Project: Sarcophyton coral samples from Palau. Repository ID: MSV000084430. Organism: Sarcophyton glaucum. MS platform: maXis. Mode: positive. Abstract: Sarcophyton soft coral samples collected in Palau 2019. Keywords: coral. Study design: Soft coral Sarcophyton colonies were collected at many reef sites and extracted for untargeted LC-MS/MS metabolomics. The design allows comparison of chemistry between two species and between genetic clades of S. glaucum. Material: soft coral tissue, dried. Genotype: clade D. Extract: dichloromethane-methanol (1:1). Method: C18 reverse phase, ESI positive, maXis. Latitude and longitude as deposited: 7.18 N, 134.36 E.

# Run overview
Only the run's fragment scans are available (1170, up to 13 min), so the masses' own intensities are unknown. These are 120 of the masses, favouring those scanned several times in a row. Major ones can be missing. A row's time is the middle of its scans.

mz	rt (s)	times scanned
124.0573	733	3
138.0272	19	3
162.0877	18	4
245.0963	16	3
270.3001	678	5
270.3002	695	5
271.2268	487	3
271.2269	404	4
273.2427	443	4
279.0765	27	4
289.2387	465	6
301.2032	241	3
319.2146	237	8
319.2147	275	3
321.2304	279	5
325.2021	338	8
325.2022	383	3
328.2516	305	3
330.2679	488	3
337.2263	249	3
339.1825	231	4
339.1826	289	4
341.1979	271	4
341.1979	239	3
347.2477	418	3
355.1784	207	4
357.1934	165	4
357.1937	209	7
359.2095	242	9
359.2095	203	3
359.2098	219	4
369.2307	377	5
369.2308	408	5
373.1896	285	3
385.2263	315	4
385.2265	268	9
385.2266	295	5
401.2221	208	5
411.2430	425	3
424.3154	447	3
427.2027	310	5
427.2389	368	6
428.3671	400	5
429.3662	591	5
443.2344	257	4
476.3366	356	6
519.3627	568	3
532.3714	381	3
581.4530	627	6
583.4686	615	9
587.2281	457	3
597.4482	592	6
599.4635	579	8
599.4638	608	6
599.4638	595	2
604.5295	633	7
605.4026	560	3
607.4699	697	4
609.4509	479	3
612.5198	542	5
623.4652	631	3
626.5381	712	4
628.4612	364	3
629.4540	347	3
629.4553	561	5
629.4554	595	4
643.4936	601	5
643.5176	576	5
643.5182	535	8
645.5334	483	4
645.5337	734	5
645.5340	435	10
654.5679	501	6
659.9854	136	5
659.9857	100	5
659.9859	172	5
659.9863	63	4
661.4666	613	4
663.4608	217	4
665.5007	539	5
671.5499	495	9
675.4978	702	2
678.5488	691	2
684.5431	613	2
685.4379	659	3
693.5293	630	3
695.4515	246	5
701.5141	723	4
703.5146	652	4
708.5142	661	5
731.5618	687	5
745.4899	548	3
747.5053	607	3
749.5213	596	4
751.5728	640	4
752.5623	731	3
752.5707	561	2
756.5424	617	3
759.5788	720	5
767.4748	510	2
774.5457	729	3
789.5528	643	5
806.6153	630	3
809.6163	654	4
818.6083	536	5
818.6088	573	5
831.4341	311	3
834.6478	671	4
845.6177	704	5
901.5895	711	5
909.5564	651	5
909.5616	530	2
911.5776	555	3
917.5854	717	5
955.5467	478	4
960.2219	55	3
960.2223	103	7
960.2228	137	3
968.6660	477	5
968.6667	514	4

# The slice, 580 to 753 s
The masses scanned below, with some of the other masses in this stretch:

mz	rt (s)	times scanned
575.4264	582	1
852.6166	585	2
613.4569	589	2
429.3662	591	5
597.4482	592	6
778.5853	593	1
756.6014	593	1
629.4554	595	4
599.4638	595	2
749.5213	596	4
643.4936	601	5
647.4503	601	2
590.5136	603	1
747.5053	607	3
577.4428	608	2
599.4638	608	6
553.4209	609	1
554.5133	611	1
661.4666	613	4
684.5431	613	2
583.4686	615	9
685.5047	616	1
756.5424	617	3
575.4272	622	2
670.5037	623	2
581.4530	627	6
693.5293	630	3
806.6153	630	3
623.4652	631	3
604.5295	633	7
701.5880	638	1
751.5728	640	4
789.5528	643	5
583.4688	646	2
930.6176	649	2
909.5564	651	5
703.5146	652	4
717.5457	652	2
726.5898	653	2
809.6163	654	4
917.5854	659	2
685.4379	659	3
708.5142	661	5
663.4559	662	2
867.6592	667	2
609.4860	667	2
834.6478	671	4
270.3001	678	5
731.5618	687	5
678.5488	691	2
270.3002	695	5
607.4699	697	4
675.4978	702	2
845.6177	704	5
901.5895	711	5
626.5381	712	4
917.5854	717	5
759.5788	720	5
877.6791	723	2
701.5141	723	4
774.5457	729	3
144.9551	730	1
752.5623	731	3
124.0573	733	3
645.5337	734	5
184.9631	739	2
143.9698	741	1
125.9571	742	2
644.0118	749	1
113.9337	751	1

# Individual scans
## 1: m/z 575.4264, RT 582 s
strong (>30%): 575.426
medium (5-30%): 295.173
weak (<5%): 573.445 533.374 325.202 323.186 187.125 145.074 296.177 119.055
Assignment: Formula: undetermined. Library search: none.

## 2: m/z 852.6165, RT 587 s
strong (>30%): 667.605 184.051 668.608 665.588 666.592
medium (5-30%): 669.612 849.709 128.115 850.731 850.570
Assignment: Ion formula probably C48H87NO9P+.

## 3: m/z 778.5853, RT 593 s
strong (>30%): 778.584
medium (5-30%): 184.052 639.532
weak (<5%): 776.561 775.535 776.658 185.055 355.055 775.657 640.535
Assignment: Ion formula probably C43H81NNaO9+. Another ion of the same compound would help confirm this.
Annotated peaks:
184.052 C12H8O2+•
639.532 C40H72NaO4+
778.584 precursor

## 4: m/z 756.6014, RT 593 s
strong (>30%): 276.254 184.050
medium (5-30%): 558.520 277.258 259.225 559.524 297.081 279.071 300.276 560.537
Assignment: Ion formula probably C43H82NO9+. A better scan would help confirm this.
Annotated peaks:
276.254 C15H34NO3+
279.071 C10H15O9+
559.524 C41H67+

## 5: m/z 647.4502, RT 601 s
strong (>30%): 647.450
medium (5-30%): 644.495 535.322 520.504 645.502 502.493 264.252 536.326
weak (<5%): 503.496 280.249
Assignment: Ion formula probably C36H64NaO8+. A better scan would help confirm this.

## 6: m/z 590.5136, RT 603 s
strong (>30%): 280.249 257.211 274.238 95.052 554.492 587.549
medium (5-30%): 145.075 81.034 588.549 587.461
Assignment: Precursor loses 2 H2O to 554.492. Formula: undetermined. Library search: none.

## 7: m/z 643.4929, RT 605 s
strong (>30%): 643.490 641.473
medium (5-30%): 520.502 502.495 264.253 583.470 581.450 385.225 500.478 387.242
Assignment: Ion formula probably C38H68NaO6+. A better scan would help confirm this.

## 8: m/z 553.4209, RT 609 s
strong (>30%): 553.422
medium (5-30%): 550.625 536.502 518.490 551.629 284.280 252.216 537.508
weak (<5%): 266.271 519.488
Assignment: Formula: undetermined. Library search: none.

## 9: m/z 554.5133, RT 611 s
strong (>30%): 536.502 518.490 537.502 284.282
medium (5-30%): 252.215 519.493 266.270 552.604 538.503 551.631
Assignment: Precursor loses H2O to 536.502, 2 H2O to 518.490. Formula: undetermined. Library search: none.

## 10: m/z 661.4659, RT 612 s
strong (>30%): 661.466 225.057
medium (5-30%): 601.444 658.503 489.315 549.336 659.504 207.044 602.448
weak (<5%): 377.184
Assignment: Ion formula probably C37H66NaO8+.

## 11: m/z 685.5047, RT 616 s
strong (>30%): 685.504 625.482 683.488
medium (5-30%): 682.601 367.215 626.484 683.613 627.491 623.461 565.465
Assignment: Ion formula probably C40H70NaO7+. A better scan would help confirm this.

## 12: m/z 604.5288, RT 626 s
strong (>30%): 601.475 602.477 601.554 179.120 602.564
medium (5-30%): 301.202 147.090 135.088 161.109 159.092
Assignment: Low-mass fragments fit 159.092 C10H11N2+. Possible markers: 159.092 (tryptophan immonium). Formula: undetermined. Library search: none.

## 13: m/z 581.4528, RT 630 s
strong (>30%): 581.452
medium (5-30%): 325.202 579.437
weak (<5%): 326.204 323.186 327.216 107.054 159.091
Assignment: Ranked ion formulas (unconfirmed): C33H61N2O6+ 0.40. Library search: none.

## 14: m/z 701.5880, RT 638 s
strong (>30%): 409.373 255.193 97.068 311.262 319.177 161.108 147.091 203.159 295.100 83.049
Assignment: Low-mass fragments fit 161.108 C10H13N2+, 83.049 C5H7O+. Formula: undetermined. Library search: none.

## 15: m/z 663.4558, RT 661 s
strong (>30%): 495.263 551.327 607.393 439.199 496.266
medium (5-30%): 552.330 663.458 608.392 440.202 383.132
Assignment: [M+H]+ of Tris(2,4-di-tert-butylphenyl)phosphate (C42H63O4P); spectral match. CC(C)(C)c1ccc(OP(=O)(Oc2ccc(C(C)(C)C)cc2C(C)(C)C)Oc2ccc(C(C)(C)C)cc2C(C)(C)C)c(C(C)(C)C)c1.
Annotated peaks:
551.327 C34H48O4P+
607.393 C38H56O4P+ loss of C4H8
663.458 precursor

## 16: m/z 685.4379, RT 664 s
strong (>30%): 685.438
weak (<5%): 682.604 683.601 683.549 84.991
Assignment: Comes out with scan 15, and the two masses fit one molecule, C42H63O4P, as [M+H]+ there and [M+Na]+ here. The ion is then C42H63NaO4P+.

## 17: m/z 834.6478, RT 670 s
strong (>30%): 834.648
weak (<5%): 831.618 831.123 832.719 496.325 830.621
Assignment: Ion formula probably C47H89NNaO9+. Another ion of the same compound would help confirm this.

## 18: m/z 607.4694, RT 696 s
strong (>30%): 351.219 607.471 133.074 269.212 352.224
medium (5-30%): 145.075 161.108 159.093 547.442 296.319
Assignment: Ion formula probably C38H64NaO4+. A better scan would help confirm this. Much of the strong signal is not assigned to this ion.

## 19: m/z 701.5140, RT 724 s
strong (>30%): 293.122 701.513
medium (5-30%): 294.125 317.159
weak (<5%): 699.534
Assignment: Ranked ion formulas (unconfirmed): C39H74O8P+ 0.46; C38H73N2O7S+ 0.41. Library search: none.

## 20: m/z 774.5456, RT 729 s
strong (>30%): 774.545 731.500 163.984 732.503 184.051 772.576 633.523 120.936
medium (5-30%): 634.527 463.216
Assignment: A weak lead: PE O-38:5, C43H78NO7P, [M+Na]+. Another ion of the same compound would help confirm this.
Annotated peaks:
731.500 C41H73NaO7P+ loss of C2H5N
774.545 precursor

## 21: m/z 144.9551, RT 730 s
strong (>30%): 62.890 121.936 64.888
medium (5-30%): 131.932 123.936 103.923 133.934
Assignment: Likely inorganic or metal-containing ion.

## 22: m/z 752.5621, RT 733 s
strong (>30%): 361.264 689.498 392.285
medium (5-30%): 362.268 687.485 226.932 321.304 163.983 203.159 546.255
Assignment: Appears at about the same time as scan 20, and the two masses fit one molecule, C43H78NO7P, as [M+Na]+ there and [M+H]+ here. That would make the ion C43H79NO7P+.

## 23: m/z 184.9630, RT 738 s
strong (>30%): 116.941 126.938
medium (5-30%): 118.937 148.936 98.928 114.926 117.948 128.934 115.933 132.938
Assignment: Likely inorganic or metal-containing ion.

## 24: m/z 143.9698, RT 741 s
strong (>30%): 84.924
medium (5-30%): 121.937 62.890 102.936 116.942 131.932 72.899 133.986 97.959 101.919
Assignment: Likely inorganic or metal-containing ion.

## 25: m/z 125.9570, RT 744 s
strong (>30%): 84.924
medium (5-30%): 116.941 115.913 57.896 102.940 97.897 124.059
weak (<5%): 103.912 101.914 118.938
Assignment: Likely inorganic or metal-containing ion.

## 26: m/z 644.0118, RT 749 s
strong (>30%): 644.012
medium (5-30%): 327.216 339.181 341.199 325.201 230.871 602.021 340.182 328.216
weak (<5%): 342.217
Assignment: Likely inorganic or metal-containing ion. A better scan would help confirm this.

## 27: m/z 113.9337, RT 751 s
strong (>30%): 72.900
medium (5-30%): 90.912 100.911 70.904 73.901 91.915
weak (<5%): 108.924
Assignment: Likely inorganic or metal-containing ion.

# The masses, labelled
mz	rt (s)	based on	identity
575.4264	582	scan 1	not assigned
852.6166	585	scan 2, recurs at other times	tentatively C48H87NO9P+ (perhaps background, or a peak's tail)
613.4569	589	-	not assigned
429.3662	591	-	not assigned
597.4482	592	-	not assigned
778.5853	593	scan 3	tentatively C43H81NNaO9+
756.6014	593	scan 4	tentatively C43H82NO9+
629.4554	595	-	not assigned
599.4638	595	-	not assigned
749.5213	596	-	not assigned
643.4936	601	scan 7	tentatively C38H68NaO6+
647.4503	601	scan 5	tentatively C36H64NaO8+
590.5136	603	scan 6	not assigned
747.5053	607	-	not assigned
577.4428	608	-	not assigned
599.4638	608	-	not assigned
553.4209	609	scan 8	not assigned
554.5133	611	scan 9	not assigned
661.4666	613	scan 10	tentatively C37H66NaO8+
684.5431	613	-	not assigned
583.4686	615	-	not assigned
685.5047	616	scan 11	tentatively C40H70NaO7+
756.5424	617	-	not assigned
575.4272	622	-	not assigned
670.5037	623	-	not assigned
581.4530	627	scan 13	not assigned
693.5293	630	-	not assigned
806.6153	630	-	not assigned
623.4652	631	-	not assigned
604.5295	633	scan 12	not assigned
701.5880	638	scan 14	not assigned
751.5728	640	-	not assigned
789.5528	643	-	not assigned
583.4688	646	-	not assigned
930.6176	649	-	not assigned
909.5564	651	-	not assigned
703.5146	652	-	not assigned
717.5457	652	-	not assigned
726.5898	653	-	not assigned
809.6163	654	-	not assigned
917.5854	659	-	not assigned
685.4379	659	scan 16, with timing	probably [M+Na]+ of the molecule that gives 663.4559 (putatively Tris(2,4-di-tert-butylphenyl)phosphate), usually a lab contaminant
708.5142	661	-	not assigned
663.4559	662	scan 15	putatively Tris(2,4-di-tert-butylphenyl)phosphate, C42H63O4P [M+H]+, usually a lab contaminant
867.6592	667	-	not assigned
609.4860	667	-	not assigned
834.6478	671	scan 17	tentatively C47H89NNaO9+
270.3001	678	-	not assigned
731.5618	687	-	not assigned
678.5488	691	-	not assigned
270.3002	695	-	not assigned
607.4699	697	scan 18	tentatively C38H64NaO4+ (the spectrum may be mixed)
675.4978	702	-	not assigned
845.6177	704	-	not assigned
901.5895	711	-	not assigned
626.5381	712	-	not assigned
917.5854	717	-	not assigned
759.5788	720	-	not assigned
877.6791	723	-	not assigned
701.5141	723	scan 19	not assigned
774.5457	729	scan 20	tentatively PE O-38:5, C43H78NO7P [M+Na]+
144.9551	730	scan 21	probably an inorganic or metal-containing ion
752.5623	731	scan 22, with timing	probably [M+H]+ of the molecule that gives 774.5457 (tentatively PE O-38:5)
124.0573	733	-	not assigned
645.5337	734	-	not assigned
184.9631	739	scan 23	probably an inorganic or metal-containing ion
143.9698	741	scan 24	probably an inorganic or metal-containing ion
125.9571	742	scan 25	probably an inorganic or metal-containing ion
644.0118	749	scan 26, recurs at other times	probably an inorganic or metal-containing ion (perhaps background, or a peak's tail)
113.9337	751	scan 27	probably an inorganic or metal-containing ion

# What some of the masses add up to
- At 662 s, 2 masses probably come from one molecule, putatively Tris(2,4-di-tert-butylphenyl)phosphate (C42H63O4P), usually a lab contaminant: 663.4559 [M+H]+ and 685.4379 [M+Na]+.
- At 729 s, 2 masses probably come from one molecule, tentatively PE O-38:5 (C43H78NO7P): 774.5457 [M+Na]+ and 752.5623 [M+H]+.